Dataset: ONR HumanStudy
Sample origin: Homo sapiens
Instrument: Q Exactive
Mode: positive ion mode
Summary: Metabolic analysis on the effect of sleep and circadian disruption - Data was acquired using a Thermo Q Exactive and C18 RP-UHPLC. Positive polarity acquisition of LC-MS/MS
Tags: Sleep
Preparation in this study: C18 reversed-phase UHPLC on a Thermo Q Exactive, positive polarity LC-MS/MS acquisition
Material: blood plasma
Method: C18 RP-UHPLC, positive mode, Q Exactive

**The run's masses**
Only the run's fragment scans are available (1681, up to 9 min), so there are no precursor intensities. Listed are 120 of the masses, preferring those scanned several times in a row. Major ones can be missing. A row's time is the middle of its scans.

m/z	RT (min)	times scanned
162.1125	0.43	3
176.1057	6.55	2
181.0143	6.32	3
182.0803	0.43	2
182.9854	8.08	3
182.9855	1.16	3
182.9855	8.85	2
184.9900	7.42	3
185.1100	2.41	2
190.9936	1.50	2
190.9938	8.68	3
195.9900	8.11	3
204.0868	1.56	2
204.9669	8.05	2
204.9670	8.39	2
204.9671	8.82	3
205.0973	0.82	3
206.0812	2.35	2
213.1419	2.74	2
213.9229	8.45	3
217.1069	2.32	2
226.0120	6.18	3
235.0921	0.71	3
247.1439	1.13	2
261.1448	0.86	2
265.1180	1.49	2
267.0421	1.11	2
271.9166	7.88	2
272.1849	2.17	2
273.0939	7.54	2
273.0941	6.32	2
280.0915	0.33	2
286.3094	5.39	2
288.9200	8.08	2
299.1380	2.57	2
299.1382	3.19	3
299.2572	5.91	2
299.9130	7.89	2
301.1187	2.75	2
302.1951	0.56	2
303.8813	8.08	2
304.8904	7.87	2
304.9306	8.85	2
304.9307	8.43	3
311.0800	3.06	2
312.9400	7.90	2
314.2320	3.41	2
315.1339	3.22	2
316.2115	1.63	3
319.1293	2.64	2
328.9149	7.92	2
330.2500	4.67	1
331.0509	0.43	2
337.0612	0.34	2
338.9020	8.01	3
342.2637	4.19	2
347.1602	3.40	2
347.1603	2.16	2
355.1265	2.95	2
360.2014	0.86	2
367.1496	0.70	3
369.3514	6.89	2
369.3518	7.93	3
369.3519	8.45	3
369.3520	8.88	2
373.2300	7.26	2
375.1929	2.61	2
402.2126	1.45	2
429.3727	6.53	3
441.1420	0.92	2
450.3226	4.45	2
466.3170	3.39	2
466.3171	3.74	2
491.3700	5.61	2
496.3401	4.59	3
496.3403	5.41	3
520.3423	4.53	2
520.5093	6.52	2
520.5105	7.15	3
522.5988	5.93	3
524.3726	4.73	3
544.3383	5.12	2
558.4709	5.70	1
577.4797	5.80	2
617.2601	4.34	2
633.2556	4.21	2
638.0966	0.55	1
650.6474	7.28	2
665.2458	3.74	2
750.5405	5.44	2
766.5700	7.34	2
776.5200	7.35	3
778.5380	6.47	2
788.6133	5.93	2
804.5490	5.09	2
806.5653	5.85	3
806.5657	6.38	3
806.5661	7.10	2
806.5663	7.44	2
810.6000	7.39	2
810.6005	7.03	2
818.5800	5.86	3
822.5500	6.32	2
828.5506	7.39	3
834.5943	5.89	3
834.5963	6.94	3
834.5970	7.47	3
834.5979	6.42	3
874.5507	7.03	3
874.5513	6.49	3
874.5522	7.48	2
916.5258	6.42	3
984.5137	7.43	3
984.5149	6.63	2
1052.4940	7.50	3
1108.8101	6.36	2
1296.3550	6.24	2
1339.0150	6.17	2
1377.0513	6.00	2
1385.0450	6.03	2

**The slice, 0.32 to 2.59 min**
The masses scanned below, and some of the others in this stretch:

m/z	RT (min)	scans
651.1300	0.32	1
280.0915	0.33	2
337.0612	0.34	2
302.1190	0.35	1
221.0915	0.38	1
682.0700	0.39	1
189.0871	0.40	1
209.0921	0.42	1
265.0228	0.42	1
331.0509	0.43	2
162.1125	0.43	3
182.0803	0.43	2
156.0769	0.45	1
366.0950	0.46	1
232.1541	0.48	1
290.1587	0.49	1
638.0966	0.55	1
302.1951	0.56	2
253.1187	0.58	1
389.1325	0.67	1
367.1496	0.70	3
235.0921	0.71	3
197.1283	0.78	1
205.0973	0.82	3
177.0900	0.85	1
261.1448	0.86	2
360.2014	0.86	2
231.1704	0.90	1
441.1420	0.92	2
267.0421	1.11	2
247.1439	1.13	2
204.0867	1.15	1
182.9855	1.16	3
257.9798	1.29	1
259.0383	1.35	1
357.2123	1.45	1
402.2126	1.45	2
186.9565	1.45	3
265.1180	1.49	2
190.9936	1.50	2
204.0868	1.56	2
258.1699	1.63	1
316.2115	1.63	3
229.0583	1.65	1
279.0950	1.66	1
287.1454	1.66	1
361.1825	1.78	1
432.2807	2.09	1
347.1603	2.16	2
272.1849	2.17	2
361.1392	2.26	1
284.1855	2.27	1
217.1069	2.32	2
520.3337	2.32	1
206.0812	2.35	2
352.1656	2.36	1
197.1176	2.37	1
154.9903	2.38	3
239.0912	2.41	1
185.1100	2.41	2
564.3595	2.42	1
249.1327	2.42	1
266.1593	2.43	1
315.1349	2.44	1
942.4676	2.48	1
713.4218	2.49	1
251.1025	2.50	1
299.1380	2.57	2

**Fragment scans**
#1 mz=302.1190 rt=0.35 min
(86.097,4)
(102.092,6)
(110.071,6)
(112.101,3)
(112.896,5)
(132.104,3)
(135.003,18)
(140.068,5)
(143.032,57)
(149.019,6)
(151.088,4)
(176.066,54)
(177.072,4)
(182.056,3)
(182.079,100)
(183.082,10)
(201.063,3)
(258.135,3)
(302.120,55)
Likely formula C11H21NO7 ([M+Na]+, ion C11H21NNaO7+). Estimated probability 0.96.
Peaks:
- 302.120 precursor
- 182.079 C7H13NNaO3+
- 143.032 C4H8NaO4+
- 140.068 C5H11NNaO2+
- 102.092 C5H12NO+

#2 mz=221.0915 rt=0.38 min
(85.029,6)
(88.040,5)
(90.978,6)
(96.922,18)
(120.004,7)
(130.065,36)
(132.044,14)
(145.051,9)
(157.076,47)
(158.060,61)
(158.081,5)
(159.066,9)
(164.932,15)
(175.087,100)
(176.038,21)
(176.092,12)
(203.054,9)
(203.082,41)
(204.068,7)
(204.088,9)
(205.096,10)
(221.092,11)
Likely formula C11H12N2O3 ([M+H]+, ion C11H13N2O3+). Estimated probability 0.96.
Ranked candidates for C11H12N2O3 [M+H]+:
- Oxindolylalanine, NC(CC1C(=O)Nc2ccccc21)C(=O)O (0.33)
- O=C(O)C1CC2(O)c3ccccc3NC2N1 (0.12)
- O=CC1CC2(O)c3ccccc3NC2(O)N1 (0.05)
- not listed (0.50)
Peaks:
- 221.092 precursor
- 203.082 C11H11N2O2+ (H2O lost)
- 175.087 C10H11N2O+ (CH2O2 lost)
- 158.060 C10H8NO+ (CH5NO2 lost)
- 157.076 C10H9N2+ (CH2O2 + H2O lost)
- 132.044 C8H6NO+ (C3H7NO2 lost)
- 130.065 C9H8N+ (C2H5NO3 lost)
- 88.040 C3H6NO2+
- 85.029 C4H5O2+

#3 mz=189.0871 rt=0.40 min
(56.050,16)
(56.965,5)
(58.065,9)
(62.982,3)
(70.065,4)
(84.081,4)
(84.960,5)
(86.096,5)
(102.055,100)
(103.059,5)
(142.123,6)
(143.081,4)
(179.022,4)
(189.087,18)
Ion formula C7H13N2O4+; adduct and structure open. Estimated probability 1.00. Likely class: Carboxylic acids and derivatives. Possibly formed in the source.
Peaks:
- 189.087 precursor
- 143.081 C6H11N2O2+ (CH2O2 lost)
- 102.055 C4H8NO2+ (C3H5NO2 lost)
- 86.096 C5H12N+
- 84.081 C5H10N+
- 70.065 C4H8N+
- 58.065 C3H8N+
- 56.050 C3H6N+

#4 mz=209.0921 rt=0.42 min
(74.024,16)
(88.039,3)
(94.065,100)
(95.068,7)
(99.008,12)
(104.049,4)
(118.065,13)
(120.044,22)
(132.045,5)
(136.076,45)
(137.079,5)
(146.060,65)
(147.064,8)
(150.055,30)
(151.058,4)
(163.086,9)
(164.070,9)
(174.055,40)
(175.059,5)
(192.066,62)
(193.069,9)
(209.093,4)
Kynurenine, C10H12N2O3, [M+H]+, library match (level 2). SMILES C(=O)(CC(N)C(=O)O)c1ccccc1N No standard was run, so an isomer is possible. Belongs to Organic oxygen compounds / Organooxygen compounds.
Peaks:
- 209.093 precursor
- 192.066 C10H10NO3+ (NH3 lost)
- 174.055 C10H8NO2+ (H2O + NH3 lost)
- 164.070 C9H10NO2+ (CH3NO lost)
- 163.086 C9H11N2O+ (CH2O2 lost)
- 150.055 C8H8NO2+ (C2H5NO lost)
- 146.060 C9H8NO+ (CH5NO2 lost)
- 136.076 C8H10NO+ (*CC(=O)c1ccccc1N)
- 132.045 C8H6NO+ (C2H7NO2 lost)
- 120.044 C7H6NO+ (*C(=O)c1ccccc1N)
- 118.065 C8H8N+ (C2H5NO3 lost)
- 104.049 C7H6N+
- 99.008 C4H3O3+
- 94.065 C6H8N+ (*c1ccccc1N)
- 88.039 C3H6NO2+
- 74.024 C2H4NO2+

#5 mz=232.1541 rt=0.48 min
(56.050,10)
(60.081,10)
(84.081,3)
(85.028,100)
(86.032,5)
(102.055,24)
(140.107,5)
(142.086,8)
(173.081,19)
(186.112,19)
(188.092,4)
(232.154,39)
Fragments are those of a acylcarnitine. Mass fits CAR 4:0, C11H21NO4, as [M+H]+.
Peaks:
- 232.154 precursor
- 186.112 C9H16NO3+ (C2H6O lost)
- 173.081 C8H13O4+ (C3H9N lost)
- 142.086 C7H12NO2+ (C4H10O2 lost)
- 140.107 C8H14NO+ (C3H8O3 lost)
- 102.055 C4H8NO2+
- 85.028 C4H5O2+
- 60.081 C3H10N+
- 56.050 C3H6N+

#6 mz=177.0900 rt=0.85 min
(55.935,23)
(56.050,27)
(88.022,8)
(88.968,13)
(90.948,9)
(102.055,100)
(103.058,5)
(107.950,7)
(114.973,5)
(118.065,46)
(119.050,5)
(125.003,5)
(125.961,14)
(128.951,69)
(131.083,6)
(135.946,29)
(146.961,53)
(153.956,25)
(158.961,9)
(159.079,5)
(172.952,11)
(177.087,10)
Fragments with one fitting formula: 118.065 C8H8N+, 56.050 C3H6N+.

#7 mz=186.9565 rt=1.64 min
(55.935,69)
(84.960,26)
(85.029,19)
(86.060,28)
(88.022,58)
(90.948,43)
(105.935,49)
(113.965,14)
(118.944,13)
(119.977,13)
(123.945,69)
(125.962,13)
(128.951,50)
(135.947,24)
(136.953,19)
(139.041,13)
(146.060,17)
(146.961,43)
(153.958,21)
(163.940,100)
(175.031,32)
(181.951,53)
Likely inorganic or metal-containing ion. Estimated probability 0.80.

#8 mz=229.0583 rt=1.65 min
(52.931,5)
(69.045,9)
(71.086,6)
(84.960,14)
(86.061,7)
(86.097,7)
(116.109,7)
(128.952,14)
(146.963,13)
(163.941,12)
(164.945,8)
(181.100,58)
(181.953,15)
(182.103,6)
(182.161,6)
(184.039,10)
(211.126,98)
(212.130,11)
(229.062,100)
Fragments with one fitting formula: 86.061 C4H8NO+, 69.045 C3H5N2+.

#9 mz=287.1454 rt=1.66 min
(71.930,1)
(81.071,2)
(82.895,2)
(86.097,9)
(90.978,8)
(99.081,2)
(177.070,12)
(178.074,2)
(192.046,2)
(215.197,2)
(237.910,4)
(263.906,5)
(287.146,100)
Fragments with one fitting formula: 99.081 C6H11O+, 86.097 C5H12N+, 81.071 C6H9+. Often a marker: 86.097 (leucine or isoleucine immonium); isomers are possible.

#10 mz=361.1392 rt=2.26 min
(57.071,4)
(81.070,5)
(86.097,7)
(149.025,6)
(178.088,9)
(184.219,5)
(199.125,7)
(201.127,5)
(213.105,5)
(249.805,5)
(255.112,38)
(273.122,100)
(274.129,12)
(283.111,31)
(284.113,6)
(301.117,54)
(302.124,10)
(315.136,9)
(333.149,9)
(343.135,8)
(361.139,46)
Likely formula C18H20N2O6 ([M+H]+, ion C18H21N2O6+). Estimated probability 0.95.
Ranked candidates for C18H20N2O6 [M+H]+:
- CC1=C(CCC(=O)O)C(=Cc2[nH]c(C=O)c(C)c2CCC(=O)O)NC1=O (in silico) (0.09)
- Cc1c(-c2[nH]c(C=O)c(CCC(=O)O)c2C)[nH]c(C=O)c1CCC(=O)O (in silico) (0.03)
- Cc1c(C=O)[nH]c(-c2[nH]c(C=O)c(C)c2CCC(=O)O)c1CCC(=O)O (in silico) (0.03)
- not listed (0.85)
Peaks:
- 361.139 precursor
- 315.136 C17H19N2O4+ (CH2O2 lost)
- 301.117 C16H17N2O4+ (C2H4O2 lost)
- 273.122 C15H17N2O3+ (C3H4O3 lost)
- 255.112 C15H15N2O2+
- 201.127 C14H17O+
- 86.097 C5H12N+
- 81.070 C6H9+
- 57.071 C4H9+

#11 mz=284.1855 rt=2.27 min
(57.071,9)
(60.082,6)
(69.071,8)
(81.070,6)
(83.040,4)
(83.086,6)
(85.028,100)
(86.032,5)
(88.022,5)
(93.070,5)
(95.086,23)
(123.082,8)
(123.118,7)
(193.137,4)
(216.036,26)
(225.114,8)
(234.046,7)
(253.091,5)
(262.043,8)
Level 3: CAR 8:2 | C15H25NO4 | [M+H]+.
Peaks:
- 95.086 C7H11+
- 93.070 C7H9+
- 85.028 C4H5O2+
- 83.086 C6H11+
- 81.070 C6H9+
- 69.071 C5H9+
- 60.082 C3H10N+
- 57.071 C4H9+

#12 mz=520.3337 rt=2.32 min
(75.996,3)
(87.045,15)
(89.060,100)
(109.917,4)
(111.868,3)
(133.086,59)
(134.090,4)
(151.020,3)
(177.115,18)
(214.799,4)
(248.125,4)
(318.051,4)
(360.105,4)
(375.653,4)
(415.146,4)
Formula C22H46O12, ion [M+NH4]+. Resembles undecaethylene glycol (OCCOCCOCCOCCOCCOCCOCCOCCOCCOCCOCCO) but not peak for peak; possibly an isomer.
Peaks:
- 177.115 C11H15NO+•
- 133.086 C6H13O3+
- 89.060 C4H9O2+
- 87.045 C4H7O2+

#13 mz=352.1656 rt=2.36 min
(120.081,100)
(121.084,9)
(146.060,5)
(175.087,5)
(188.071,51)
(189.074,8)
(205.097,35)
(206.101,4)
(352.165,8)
Neutral formula C20H21N3O3 ([M+H]+); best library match H-phe-trp-oh, SMILES C(c1c[nH]c2ccccc12)C(NC(=O)C(N)Cc1ccccc1)C(=O)O. Compound class: Organic acids and derivatives > Carboxylic acids and derivatives.
Peaks:
- 352.165 precursor
- 205.097 C11H13N2O2+ (*NC(Cc1c[nH]c2ccccc12)C(=O)O)
- 188.071 C11H10NO2+ (*C(Cc1c[nH]c2ccccc12)C(=O)O)
- 175.087 C10H11N2O+
- 146.060 C9H8NO+
- 120.081 C8H10N+ phenylalanine immonium

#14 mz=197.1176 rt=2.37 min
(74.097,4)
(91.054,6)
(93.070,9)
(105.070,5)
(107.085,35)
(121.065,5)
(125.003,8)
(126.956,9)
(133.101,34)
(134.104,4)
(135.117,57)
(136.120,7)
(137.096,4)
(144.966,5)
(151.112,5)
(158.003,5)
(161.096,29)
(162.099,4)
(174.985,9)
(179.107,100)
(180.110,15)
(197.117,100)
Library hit: Loliolide; C11H16O3; [M+H]+; CC1(C)CC(O)CC2(C)OC(=O)C=C12. Belongs to Organoheterocyclic compounds > Benzofurans.
Peaks:
- 197.117 precursor
- 179.107 C11H15O2+ (H2O lost)
- 161.096 C11H13O+ (2 H2O lost)
- 151.112 C10H15O+ (CH2O2 lost)
- 137.096 C9H13O+ (C2H4O2 lost)
- 135.117 C10H15+ (CH2O3 lost)
- 133.101 C10H13+ (CH2O2 + H2O lost)
- 121.065 C8H9O+ (C3H8O2 lost)
- 107.085 C8H11+ (C3H6O3 lost)
- 105.070 C8H9+ (C3H8O3 lost)
- 93.070 C7H9+
- 91.054 C7H7+

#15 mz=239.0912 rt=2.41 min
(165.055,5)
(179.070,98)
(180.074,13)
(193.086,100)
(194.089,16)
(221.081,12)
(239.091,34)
Likely formula C12H14O5 ([M+H]+, ion C12H15O5+). Estimated probability 0.79.
Ranked candidates for C12H14O5 [M+H]+:
- 3-carboxy-4-methyl-5-propylene-2-furanpropanoic acid, CC=Cc1oc(CCC(=O)O)c(C(=O)O)c1C (0.40)
- 3,4-dimethyl-5-carboxyethyl-2-furanacrylic acid, Cc1c(C=CC(=O)O)oc(CCC(=O)O)c1C (0.05)
- not listed (0.55)
Peaks:
- 239.091 precursor
- 221.081 C12H13O4+ (H2O lost)
- 193.086 C11H13O3+ (CH2O2 lost)
- 179.070 C10H11O3+ (C2H4O2 lost)
- 165.055 C9H9O3+ (C3H6O2 lost)

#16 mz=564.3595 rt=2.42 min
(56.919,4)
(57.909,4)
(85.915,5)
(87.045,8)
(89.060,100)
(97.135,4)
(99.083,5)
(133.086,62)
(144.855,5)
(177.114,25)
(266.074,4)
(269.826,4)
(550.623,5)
Ion formula C24H54NO13+; adduct and structure open. Estimated probability 1.00. Likely class: Organooxygen compounds.
Peaks:
- 177.114 C11H15NO+•
- 133.086 C6H13O3+
- 89.060 C4H9O2+
- 87.045 C4H7O2+

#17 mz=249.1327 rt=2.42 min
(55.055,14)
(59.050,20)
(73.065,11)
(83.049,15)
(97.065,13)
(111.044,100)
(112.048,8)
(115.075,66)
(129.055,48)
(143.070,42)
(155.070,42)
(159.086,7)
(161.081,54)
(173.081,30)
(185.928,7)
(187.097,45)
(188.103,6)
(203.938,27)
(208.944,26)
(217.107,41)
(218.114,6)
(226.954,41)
Likely formula C11H20O6 ([M+H]+, ion C11H21O6+). Estimated probability 0.95.
Ranked candidates for C11H20O6 [M+H]+:
- 6-O-[2-(2-hydroxyethoxy)ethyl] 1-O-methyl hexanedioate, COC(=O)CCCCC(=O)OCCOCCO (in silico) (0.07)
- O=C(O)CCCCCC(=O)OCCOCCO (in silico) (0.04)
- COCCOC(=O)CCCCC(=O)OCCO (in silico) (0.03)
- not listed (0.86)
Peaks:
- 217.107 C10H17O5+ (CH4O lost)
- 187.097 C9H15O4+ (C2H6O2 lost)
- 173.081 C8H13O4+ (C3H8O2 lost)
- 161.081 C7H13O4+ (C4H8O2 lost)
- 155.070 C8H11O3+
- 143.070 C7H11O3+
- 129.055 C6H9O3+
- 115.075 C6H11O2+
- 111.044 C6H7O2+
- 97.065 C6H9O+
- 83.049 C5H7O+
- 73.065 C4H9O+
- 59.050 C3H7O+
- 55.055 C4H7+

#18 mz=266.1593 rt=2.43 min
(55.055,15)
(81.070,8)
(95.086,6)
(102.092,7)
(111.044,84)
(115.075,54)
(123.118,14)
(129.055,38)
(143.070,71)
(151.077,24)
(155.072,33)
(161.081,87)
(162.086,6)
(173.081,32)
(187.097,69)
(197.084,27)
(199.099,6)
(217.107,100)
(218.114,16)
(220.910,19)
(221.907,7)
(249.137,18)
Comes out with scan 17, and together they fit one molecule, C11H20O6, as [M+H]+ there and [M+NH4]+ here. So this ion is probably C11H24NO6+.
Ranked candidates for C11H20O6 [M+NH4]+:
- O=C(O)CCCCCC(=O)OCCOCCO (in silico) (0.09)
- 6-O-[2-(2-hydroxyethoxy)ethyl] 1-O-methyl hexanedioate, COC(=O)CCCCC(=O)OCCOCCO (in silico) (0.04)
- COCCOC(=O)CCCCC(=O)OCCO (in silico) (0.03)
- not listed (0.84)
Peaks:
- 217.107 C10H17O5+
- 187.097 C9H15O4+
- 173.081 C8H13O4+
- 161.081 C7H13O4+
- 143.070 C7H11O3+
- 129.055 C6H9O3+
- 115.075 C6H11O2+
- 111.044 C6H7O2+
- 95.086 C7H11+
- 81.070 C6H9+
- 55.055 C4H7+

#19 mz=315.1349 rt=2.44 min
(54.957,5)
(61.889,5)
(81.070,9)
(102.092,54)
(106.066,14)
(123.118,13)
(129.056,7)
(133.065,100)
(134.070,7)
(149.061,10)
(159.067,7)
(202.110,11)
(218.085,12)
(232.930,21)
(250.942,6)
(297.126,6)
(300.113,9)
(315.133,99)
Ion formula probably C20H20NaO2+. Another ion of the same compound would help confirm this.

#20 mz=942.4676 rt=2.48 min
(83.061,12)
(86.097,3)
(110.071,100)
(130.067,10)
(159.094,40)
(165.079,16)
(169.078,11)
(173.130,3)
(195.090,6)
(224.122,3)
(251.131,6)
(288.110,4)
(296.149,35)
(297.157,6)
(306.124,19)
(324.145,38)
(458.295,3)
[M+H]+ of C43H63N11O13; a weak lead is CC(C)CC(NC(=O)C(CC(C)C)NC(=O)C(CO)NC(=O)C(C)NC(=O)C(CO)NC(=O)C(CCC(=O)O)NC(=O)C(Cc1c[nH]c2ccccc12)NC(=O)C(N)Cc1cnc[nH]1)C(=O)O or something close to it. Estimated probability 0.67.
Peaks:
- 165.079 C9H11NO2+•
- 110.071 C5H8N3+
- 83.061 C4H7N2+

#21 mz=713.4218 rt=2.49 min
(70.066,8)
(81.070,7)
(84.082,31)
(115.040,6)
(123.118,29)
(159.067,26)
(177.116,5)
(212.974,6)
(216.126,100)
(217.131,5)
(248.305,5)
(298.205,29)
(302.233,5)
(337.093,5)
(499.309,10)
Ion formula probably C36H61N2O12+. Estimated probability 0.67.
Peaks:
- 499.309 C23H47O11+
- 337.093 C16H17O8+
- 302.233 C16H32NO4+
- 298.205 C19H26N2O+•
- 216.126 C13H16N2O+•
- 159.067 C10H9NO+•
- 115.040 C5H7O3+
- 84.082 C5H10N+
- 81.070 C6H9+
- 70.066 C4H8N+

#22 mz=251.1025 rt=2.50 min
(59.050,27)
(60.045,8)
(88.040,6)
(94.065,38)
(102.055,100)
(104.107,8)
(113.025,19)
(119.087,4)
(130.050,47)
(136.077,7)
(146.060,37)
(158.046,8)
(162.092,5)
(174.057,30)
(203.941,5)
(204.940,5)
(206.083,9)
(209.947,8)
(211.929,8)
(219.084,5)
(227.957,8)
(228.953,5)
[M+H]+ of C12H14N2O4; a weak lead is methyl 4-(2-aminophenyl)-2-formamido-4-oxobutanoate, COC(=O)C(CC(=O)c1ccccc1N)NC=O or something close to it. Estimated probability 0.51. Likely class: Carboxylic acids and derivatives.
Ranked candidates for C12H14N2O4 [M+H]+:
- methyl 4-(2-aminophenyl)-2-formamido-4-oxobutanoate, COC(=O)C(CC(=O)c1ccccc1N)NC=O (0.34)
- not listed (0.66)
Peaks:
- 162.092 C10H12NO+ (C2H3NO3 lost)
- 146.060 C9H8NO+
- 136.077 C8H10NO+
- 130.050 C5H8NO3+
- 102.055 C4H8NO2+
- 94.065 C6H8N+
- 88.040 C3H6NO2+
- 60.045 C2H6NO+
- 59.050 C3H7O+

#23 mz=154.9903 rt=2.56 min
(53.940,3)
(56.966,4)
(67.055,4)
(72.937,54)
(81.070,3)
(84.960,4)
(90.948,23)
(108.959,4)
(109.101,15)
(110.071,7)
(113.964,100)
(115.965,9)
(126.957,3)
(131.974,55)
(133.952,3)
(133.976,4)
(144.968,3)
Likely inorganic or metal-containing ion. Estimated probability 0.80.

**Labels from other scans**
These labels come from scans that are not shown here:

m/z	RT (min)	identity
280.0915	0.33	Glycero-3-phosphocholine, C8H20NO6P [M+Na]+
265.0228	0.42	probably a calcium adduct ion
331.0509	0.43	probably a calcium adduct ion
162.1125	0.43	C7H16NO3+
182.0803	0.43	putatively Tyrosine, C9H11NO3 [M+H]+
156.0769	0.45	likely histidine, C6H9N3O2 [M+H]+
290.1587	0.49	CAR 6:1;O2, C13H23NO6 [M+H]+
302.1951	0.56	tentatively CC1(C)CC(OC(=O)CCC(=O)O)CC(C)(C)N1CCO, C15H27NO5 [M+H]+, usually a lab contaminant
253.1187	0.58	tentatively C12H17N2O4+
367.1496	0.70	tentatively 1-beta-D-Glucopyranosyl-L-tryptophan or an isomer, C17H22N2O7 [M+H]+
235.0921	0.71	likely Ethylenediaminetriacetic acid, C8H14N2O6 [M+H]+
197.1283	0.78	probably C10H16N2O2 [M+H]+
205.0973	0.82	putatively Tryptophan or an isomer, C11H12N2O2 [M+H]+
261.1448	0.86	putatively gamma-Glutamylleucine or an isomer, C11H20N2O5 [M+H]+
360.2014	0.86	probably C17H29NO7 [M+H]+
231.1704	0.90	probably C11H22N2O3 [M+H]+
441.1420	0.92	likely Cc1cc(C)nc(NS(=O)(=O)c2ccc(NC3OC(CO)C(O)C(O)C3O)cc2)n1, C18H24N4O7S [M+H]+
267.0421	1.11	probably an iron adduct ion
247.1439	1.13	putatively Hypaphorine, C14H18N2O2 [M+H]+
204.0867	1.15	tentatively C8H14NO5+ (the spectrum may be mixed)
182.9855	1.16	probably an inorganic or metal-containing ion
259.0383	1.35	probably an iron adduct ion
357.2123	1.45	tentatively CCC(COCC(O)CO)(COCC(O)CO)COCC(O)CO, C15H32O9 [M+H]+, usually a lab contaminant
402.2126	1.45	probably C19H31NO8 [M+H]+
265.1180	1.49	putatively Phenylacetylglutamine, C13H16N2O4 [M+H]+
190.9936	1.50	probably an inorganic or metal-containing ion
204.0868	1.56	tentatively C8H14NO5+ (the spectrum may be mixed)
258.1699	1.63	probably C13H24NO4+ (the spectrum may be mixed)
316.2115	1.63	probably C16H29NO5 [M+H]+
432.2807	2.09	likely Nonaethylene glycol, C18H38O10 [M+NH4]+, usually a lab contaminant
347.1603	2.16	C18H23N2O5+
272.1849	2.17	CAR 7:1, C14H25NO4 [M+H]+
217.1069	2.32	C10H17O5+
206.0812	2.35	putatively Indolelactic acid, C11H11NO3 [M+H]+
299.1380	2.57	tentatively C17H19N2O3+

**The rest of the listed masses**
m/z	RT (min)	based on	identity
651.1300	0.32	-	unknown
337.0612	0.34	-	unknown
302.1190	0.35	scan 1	probably C11H21NO7 [M+Na]+
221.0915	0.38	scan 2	probably C11H12N2O3 [M+H]+
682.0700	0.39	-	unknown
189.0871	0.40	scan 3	C7H13N2O4+
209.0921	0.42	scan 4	putatively Kynurenine, C10H12N2O3 [M+H]+
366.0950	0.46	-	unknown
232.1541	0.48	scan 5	CAR 4:0, C11H21NO4 [M+H]+
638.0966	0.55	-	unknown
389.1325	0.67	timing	probably [M+Na]+ of the molecule that gives 367.1496 (tentatively 1-beta-D-Glucopyranosyl-L-tryptophan or an isomer)
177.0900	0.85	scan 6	unknown
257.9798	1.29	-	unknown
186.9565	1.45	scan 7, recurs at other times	probably an inorganic or metal-containing ion (perhaps background, or a peak's tail)
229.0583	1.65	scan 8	unknown
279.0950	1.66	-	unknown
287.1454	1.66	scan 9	unknown
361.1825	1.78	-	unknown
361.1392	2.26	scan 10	probably C18H20N2O6 [M+H]+
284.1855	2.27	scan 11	CAR 8:2, C15H25NO4 [M+H]+
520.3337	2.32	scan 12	tentatively undecaethylene glycol or an isomer, C22H46O12 [M+NH4]+, usually a lab contaminant
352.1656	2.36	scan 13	putatively H-phe-trp-oh, C20H21N3O3 [M+H]+
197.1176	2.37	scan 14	putatively Loliolide, C11H16O3 [M+H]+
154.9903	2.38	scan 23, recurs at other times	probably an inorganic or metal-containing ion (perhaps background, or a peak's tail)
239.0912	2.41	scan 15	probably C12H14O5 [M+H]+
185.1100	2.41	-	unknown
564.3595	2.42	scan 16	C24H54NO13+
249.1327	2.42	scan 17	probably C11H20O6 [M+H]+
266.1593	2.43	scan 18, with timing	probably [M+NH4]+ of the molecule that gives 249.1327 (C11H20O6)
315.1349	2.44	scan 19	tentatively C20H20NaO2+
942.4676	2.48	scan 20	tentatively CC(C)CC(NC(=O)C(CC(C)C)NC(=O)C(CO)NC(=O)C(C)NC(=O)C(CO)NC(=O)C(CCC(=O)O)NC(=O)C(Cc1c[nH]c2ccccc12)NC(=O)C(N)Cc1cnc[nH]1)C(=O)O or an isomer, C43H63N11O13 [M+H]+
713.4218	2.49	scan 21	tentatively C36H61N2O12+
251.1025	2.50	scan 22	tentatively methyl 4-(2-aminophenyl)-2-formamido-4-oxobutanoate or an isomer, C12H14N2O4 [M+H]+

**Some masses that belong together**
- At 0.70 min, 2 masses probably come from one molecule, tentatively 1-beta-D-Glucopyranosyl-L-tryptophan or an isomer (C17H22N2O7): 367.1496 [M+H]+ and 389.1325 [M+Na]+.
- At 2.42 min, 2 masses probably come from one molecule, C11H20O6: 249.1327 [M+H]+ and 266.1593 [M+NH4]+.